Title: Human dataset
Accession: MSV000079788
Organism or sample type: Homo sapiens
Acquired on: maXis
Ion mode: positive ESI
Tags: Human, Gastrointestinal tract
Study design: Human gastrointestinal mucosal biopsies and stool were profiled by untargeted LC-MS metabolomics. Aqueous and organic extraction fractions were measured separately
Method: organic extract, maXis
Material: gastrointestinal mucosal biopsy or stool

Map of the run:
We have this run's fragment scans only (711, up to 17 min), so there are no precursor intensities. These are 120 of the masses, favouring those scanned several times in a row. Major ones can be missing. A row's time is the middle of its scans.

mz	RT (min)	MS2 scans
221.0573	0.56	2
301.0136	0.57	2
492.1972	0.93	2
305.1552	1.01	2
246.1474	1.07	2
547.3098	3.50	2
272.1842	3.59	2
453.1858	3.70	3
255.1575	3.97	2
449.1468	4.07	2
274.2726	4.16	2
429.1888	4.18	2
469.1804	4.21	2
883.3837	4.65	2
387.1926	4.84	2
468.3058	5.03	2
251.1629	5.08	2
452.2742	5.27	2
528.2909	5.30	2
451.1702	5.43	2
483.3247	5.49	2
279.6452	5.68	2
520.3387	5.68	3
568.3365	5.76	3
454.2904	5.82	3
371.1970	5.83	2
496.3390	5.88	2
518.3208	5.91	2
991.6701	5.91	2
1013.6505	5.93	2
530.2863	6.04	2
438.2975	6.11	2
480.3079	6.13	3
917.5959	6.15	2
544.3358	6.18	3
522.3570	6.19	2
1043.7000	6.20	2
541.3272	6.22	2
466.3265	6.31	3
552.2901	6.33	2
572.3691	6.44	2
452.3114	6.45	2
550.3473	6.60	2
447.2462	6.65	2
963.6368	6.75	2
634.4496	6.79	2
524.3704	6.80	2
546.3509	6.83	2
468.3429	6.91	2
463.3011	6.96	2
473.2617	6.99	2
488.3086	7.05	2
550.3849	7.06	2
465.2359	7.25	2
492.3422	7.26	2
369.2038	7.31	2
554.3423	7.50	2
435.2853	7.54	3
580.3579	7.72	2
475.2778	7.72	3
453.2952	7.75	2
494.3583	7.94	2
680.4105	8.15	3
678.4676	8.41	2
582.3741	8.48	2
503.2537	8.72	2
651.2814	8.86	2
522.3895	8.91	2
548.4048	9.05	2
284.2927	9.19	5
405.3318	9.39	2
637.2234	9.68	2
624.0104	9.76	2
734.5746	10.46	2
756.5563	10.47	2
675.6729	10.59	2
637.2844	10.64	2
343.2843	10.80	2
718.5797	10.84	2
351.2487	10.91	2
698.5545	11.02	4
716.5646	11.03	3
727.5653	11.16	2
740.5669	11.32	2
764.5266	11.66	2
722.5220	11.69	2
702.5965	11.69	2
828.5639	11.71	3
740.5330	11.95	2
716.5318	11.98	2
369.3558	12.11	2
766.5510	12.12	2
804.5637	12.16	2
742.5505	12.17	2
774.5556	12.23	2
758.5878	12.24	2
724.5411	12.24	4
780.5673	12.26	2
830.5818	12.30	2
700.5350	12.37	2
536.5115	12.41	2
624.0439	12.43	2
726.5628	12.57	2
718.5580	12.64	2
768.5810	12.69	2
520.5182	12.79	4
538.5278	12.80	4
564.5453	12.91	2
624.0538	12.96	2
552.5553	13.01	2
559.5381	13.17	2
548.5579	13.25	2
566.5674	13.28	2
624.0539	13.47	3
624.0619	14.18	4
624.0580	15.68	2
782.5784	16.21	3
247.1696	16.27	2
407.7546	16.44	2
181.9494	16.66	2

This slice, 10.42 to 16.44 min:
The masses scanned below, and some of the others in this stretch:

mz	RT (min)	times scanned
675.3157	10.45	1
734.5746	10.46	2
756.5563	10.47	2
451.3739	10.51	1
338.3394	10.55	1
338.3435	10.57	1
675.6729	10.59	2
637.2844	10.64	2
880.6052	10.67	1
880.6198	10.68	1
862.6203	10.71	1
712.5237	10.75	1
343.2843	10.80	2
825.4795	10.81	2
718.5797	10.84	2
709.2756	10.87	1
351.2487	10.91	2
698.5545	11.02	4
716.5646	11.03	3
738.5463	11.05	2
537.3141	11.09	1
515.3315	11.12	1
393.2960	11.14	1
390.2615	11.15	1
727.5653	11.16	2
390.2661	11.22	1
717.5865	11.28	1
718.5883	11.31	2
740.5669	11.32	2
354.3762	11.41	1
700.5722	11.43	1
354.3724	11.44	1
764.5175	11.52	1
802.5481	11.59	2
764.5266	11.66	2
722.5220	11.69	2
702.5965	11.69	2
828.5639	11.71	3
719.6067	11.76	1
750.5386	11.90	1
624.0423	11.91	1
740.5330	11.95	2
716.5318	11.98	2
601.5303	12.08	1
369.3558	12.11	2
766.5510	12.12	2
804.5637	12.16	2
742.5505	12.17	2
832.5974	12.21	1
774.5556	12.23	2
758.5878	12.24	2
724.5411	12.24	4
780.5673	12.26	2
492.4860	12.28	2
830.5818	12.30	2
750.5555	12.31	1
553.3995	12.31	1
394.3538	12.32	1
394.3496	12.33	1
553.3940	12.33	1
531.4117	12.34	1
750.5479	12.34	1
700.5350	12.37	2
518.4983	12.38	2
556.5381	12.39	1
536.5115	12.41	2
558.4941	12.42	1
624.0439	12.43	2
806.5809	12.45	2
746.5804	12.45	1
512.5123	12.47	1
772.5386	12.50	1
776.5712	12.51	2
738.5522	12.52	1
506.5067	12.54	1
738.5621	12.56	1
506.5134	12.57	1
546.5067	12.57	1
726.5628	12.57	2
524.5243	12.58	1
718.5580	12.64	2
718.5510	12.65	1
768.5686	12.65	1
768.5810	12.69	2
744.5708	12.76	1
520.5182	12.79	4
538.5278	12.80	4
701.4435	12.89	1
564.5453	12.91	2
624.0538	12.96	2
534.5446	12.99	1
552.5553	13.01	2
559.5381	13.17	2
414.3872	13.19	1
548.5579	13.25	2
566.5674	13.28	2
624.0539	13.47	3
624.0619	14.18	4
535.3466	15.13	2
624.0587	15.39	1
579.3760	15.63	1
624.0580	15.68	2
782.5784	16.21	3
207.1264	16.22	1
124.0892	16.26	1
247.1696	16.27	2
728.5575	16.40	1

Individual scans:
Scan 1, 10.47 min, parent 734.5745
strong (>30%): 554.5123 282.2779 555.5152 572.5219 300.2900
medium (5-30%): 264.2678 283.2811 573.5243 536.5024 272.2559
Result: Likely formula C40H79NO10 ([M+H]+, ion C40H80NO10+).

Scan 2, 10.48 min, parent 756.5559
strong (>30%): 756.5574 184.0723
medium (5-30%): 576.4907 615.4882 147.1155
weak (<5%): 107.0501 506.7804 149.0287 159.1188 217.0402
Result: Elutes with scan 1, and together they fit one molecule, C40H79NO10, as [M+H]+ there and [M+Na]+ here. Going by this scan only: Likely formula C42H78NO8P ([M+H]+, ion C42H79NO8P+). This scan alone may not settle the call.

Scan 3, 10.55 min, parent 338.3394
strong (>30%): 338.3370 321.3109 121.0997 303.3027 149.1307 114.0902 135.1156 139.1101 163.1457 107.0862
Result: Composition C22H44NO+; not identified further.

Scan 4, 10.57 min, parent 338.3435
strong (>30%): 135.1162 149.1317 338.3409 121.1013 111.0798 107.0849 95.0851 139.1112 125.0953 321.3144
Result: Tentative: FA 22:1 amide (C22H43NO, [M+H]+).

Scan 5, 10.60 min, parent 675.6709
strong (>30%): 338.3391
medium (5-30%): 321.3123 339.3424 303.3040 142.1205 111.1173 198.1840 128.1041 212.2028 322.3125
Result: Assigned product ions: 338.3391 C22H44NO+, 321.3123 C22H41O+, 303.3040 C22H39+, 198.1840 C12H24NO+, 142.1205 C8H16NO+, 111.1173 C8H15+. Composition C44H87N2O2+; not identified further.

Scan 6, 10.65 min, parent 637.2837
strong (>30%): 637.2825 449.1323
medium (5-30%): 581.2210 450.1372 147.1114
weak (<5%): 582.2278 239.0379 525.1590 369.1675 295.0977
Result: Mass differences fit C4H8 to 581.2210. Fragments with one fitting formula: 147.1114 C6H15N2O2+.

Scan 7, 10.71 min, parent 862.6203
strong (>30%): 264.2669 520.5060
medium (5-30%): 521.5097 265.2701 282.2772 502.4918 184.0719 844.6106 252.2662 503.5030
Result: Tentative: Hex2Cer 18:1;O2/16:0 (C46H87NO13, [M+H]+). Double-bond positions are not determined.

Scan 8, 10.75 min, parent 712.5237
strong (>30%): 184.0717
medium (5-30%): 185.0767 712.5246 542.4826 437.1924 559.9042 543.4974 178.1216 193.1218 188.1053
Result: ether phosphatidylcholine; PC O-32:4; C40H74NO7P; [M+H]+.

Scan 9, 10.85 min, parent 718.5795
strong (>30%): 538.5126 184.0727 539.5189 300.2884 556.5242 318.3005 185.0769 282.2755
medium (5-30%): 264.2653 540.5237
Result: Mass differences fit C6H10O5 to 556.5242, C6H12O6 to 538.5126.

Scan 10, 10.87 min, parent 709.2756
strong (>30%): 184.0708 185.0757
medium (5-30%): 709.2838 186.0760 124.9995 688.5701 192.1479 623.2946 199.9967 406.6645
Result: Unknown.

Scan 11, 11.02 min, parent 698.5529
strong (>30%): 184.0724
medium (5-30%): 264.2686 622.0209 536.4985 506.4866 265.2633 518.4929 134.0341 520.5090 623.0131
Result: Mass differences fit C6H10O5 to 536.4985.

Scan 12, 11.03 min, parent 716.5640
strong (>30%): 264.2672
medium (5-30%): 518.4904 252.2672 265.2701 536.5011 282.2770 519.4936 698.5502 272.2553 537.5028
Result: Fragment formulas: 536.5011 C34H66NO3+, 518.4904 C34H64NO2+, 264.2672 C18H34N+, 252.2672 C17H34N+. A weak lead: HexCer 34:1;O3, C40H77NO9, [M+H]+.

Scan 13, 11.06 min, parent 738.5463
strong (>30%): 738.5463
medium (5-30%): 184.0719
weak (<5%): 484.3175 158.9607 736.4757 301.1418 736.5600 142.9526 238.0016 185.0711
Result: Comes out with scan 12, and together they fit one molecule, C40H77NO9, as [M+H]+ there and [M+Na]+ here. Without that clue: A weak lead: PC O-34:5, C42H76NO7P, [M+H]+. This scan alone may not settle the call.

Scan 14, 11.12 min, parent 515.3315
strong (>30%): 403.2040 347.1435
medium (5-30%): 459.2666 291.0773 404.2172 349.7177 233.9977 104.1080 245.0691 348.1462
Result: Ion formula probably C31H48O4P+. This scan alone may not settle the call.

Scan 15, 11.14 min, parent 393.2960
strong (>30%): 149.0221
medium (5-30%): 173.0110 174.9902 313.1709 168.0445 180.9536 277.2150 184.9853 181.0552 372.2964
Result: No annotation.

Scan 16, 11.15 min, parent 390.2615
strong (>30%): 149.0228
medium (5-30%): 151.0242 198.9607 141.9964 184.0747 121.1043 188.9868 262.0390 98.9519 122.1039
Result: Ion formula probably C23H36NO4+.

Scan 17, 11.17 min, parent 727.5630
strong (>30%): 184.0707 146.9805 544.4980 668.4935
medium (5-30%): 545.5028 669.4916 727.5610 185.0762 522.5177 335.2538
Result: Composition C39H81N2NaO6P+; not identified further.

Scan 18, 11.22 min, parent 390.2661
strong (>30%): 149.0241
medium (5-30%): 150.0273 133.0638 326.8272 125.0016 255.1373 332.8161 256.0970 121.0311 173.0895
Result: Ion formula probably C23H36NO4+. This scan alone may not settle the call.

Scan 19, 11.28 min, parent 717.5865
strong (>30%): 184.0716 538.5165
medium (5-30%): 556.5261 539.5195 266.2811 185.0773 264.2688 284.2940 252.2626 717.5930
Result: Likely the lipid SM 35:1;O2 (C40H81N2O6P, [M+H]+).

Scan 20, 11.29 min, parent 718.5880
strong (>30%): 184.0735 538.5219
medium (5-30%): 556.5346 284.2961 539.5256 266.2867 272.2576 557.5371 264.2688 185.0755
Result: Mass differences fit C6H10O5 to 556.5346, C6H12O6 to 538.5219.

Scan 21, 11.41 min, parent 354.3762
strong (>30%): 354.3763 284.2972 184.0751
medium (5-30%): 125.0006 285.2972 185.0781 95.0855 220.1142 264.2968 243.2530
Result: Fragments with one fitting formula: 95.0855 C7H11+.

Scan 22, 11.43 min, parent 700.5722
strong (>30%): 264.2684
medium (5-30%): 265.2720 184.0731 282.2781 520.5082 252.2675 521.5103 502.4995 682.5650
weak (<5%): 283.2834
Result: The fragments point to hexosylceramide: HexCer 18:1;O2/16:0, C40H77NO8, [M+H]+.

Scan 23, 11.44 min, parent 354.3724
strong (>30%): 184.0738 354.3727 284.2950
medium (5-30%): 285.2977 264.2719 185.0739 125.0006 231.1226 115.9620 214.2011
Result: Tentative formulas, best first: C23H48NO+, score 0.09.

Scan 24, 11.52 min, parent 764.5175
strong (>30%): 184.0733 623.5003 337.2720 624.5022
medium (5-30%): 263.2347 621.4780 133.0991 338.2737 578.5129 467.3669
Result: Ion formula probably C43H75NO8P+. Class: Glycerophospholipids.

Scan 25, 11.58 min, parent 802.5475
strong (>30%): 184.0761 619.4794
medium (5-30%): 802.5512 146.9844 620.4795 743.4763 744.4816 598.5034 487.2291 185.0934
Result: Mass differences fit C3H9N to 743.4763.

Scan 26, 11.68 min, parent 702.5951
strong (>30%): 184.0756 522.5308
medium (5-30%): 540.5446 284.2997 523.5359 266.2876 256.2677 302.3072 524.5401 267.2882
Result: Mass differences fit C6H10O5 to 540.5446, C6H12O6 to 522.5308.

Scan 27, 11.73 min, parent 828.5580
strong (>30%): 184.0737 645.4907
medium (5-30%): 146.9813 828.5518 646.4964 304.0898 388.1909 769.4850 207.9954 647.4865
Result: Likely formula C48H78NO8P ([M+H]+, ion C48H79NO8P+). This scan alone may not settle the call.

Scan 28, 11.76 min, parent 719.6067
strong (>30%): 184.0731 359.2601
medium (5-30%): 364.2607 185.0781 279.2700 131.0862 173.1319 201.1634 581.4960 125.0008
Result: Assigned product ions: 581.4960 C31H70N2O5P+, 201.1634 C15H21+, 184.0731 C5H15NO4P+, 173.1319 C13H17+, 131.0862 C10H11+, 125.0008 C2H6O4P+. Level 3: SM 35:0;O2 | C40H83N2O6P | [M+H]+.

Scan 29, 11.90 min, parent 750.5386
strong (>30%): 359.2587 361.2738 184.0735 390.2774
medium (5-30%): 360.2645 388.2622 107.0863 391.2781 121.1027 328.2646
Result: Composition C43H77NO7P+; not identified further. Class: Glycerophospholipids.

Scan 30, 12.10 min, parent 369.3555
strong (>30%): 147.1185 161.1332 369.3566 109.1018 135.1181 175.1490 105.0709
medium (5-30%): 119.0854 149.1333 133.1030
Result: Fragments with one fitting formula: 119.0854 C9H11+, 109.1018 C8H13+.

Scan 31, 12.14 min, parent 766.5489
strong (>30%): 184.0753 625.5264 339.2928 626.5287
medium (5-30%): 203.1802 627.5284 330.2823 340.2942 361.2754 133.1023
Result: Ion formula probably C40H81NO10P+. This scan alone may not settle the call.

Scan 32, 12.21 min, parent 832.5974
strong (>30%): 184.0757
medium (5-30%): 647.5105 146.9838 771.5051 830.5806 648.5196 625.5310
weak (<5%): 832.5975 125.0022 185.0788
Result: A weak lead: PS 39:1, C45H86NO10P, [M+H]+. This scan alone may not settle the call.

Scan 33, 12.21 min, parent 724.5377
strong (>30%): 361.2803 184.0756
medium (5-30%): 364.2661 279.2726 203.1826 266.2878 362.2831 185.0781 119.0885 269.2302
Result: Not annotated.

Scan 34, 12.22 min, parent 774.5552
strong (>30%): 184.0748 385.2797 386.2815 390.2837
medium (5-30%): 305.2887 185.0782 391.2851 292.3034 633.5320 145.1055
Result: Ion formula probably C42H81NO9P+. This scan alone may not settle the call.

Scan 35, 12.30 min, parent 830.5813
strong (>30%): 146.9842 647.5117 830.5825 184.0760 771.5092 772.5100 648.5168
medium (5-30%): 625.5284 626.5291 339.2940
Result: Mass differences fit C3H9N to 771.5092.

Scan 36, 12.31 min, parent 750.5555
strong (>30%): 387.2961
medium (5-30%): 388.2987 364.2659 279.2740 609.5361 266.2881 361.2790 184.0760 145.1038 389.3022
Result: Mass differences fit C2H8NO4P to 609.5361.

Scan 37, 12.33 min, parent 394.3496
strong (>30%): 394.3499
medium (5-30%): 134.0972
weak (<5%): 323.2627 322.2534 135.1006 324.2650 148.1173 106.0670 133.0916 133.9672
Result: Tentative formulas, best first: C25H48NS+, score 0.11.

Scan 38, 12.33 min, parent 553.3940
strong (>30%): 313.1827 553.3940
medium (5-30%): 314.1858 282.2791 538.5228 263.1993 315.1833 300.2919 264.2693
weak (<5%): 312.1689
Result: Ion formula probably C30H58NaO5S+.
Structure candidates for C30H58O5S [M+Na]+, most likely first:
  Didodecyl 3,3'-sulphinylbispropionate, CCCCCCCCCCCCOC(=O)CC[S+]([O-])CCC(=O)OCCCCCCCCCCCC (0.26)
  something else (0.74)

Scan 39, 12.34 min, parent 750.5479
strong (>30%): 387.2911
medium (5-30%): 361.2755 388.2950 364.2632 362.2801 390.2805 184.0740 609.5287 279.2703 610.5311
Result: Composition C43H77NO7P+; not identified further. Class: Glycerophospholipids.

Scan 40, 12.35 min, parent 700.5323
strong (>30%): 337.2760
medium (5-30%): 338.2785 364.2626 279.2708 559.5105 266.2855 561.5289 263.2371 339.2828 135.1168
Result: Fragment formulas: 559.5105 C37H67O3+, 266.2855 C18H36N+. Likely formula C39H74NO7P ([M+H]+, ion C39H75NO7P+).

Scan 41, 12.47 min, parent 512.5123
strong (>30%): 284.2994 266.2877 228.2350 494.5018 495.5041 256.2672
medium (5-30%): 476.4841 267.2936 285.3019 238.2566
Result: Mass differences fit H2O to 494.5018.

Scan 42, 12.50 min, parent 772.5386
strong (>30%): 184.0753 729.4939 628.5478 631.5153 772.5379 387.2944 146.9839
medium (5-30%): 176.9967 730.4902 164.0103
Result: Mass differences fit C3H6 to 730.4902, C2H8NO4P to 631.5153.

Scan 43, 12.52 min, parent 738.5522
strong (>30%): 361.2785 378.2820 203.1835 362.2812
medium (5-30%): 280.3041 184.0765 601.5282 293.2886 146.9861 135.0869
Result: Ion formula probably C40H77NNaO9+. Another ion of the same compound would help confirm this.

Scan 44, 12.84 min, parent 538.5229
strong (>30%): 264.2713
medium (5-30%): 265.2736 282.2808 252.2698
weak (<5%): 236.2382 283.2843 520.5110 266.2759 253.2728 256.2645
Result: Composition C34H68NO3+; not identified further. Much of the strong signal is not assigned to this ion.

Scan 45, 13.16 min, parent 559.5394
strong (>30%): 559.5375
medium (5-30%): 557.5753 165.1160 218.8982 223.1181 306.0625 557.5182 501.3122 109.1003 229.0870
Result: Ion formula probably C33H71N2O4+. Another ion of the same compound would help confirm this.

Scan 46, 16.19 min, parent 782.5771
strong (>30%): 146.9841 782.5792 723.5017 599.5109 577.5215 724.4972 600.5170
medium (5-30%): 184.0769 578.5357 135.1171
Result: Mass differences fit C3H9N to 723.5017. Fragments with one fitting formula: 135.1171 C10H15+.

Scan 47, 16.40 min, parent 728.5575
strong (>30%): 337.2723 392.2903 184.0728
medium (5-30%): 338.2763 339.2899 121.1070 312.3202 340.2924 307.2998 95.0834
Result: Fragments: 337.2723 C21H37O3+, 184.0728 C5H15NO4P+. Composition C41H79NO7P+; not identified further.

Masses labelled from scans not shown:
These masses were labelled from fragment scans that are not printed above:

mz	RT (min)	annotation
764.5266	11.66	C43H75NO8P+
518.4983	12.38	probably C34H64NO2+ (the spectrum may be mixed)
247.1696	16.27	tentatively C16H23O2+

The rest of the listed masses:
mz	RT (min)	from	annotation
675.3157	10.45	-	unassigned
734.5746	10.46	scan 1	probably C40H79NO10 [M+H]+
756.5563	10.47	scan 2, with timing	probably C42H78NO8P [M+H]+, though it may just be [M+Na]+ of the molecule that gives 734.5746 (C40H79NO10)
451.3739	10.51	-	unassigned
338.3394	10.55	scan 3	C22H44NO+
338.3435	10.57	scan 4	tentatively FA 22:1 amide or an isomer, C22H43NO [M+H]+, usually a lab contaminant
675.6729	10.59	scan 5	C44H87N2O2+
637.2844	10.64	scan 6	unassigned
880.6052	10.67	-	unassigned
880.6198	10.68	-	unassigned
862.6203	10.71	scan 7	tentatively Hex2Cer 18:1;O2/16:0 or an isomer, C46H87NO13 [M+H]+
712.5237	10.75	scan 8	PC O-32:4, C40H74NO7P [M+H]+
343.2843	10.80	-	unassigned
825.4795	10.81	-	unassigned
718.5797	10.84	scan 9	unassigned
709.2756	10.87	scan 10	unassigned
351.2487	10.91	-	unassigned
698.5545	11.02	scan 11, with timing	probably [M+H-H2O]+ of the molecule that gives 716.5646 (tentatively HexCer 34:1;O3)
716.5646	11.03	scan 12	tentatively HexCer 34:1;O3, C40H77NO9 [M+H]+
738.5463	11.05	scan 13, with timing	tentatively PC O-34:5, C42H76NO7P [M+H]+, though it may just be [M+Na]+ of the molecule that gives 716.5646 (tentatively HexCer 34:1;O3)
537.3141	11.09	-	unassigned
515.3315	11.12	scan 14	tentatively C31H48O4P+
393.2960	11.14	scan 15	unassigned
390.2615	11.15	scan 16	tentatively C23H36NO4+
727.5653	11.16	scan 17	C39H81N2NaO6P+
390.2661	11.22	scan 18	tentatively C23H36NO4+
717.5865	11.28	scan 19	likely SM 35:1;O2, C40H81N2O6P [M+H]+
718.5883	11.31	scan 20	unassigned
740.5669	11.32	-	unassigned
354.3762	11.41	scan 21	unassigned
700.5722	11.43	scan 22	HexCer 18:1;O2/16:0, C40H77NO8 [M+H]+
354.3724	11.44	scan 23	unassigned
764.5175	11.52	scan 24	tentatively C43H75NO8P+
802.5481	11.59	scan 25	unassigned
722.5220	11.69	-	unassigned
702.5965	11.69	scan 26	unassigned
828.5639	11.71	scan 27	probably C48H78NO8P [M+H]+
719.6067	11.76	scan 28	SM 35:0;O2, C40H83N2O6P [M+H]+
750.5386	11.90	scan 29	C43H77NO7P+
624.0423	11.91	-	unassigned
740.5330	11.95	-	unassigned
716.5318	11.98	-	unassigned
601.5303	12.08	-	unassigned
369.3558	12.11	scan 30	unassigned
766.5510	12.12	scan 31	tentatively C40H81NO10P+
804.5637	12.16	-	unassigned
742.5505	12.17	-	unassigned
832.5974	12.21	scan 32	tentatively PS 39:1, C45H86NO10P [M+H]+
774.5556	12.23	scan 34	tentatively C42H81NO9P+
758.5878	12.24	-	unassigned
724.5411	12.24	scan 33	unassigned
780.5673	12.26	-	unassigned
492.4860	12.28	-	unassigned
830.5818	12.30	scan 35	unassigned
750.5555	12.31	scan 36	unassigned
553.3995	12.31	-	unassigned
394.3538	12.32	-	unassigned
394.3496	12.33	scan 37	unassigned
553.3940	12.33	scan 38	tentatively C30H58NaO5S+
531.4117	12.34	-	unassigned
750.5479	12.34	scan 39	C43H77NO7P+
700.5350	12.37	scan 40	probably C39H74NO7P [M+H]+
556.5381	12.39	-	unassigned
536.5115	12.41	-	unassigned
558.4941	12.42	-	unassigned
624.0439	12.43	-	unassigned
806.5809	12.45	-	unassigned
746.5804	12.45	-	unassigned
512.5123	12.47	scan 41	unassigned
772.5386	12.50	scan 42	unassigned
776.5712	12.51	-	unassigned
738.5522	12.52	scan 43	tentatively C40H77NNaO9+
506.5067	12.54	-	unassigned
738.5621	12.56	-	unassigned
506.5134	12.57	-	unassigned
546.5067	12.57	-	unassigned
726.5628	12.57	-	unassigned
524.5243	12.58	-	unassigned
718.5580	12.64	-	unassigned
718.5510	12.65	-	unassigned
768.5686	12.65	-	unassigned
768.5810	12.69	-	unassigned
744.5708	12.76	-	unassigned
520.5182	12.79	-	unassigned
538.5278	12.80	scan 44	probably C34H68NO3+ (the spectrum may be mixed)
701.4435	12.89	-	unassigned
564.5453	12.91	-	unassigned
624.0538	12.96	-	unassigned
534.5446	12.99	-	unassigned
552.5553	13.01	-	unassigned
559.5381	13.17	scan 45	tentatively C33H71N2O4+
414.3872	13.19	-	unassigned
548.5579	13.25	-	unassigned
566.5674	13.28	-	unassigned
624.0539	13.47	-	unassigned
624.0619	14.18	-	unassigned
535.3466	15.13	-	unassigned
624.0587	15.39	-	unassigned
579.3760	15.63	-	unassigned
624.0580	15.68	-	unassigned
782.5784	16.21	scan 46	unassigned
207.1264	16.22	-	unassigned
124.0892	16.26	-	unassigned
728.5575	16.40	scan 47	C41H79NO7P+

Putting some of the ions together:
- At 11.03 min, 2 masses probably come from one molecule, tentatively HexCer 34:1;O3 (C40H77NO9): 716.5646 [M+H]+ and 698.5545 [M+H-H2O]+.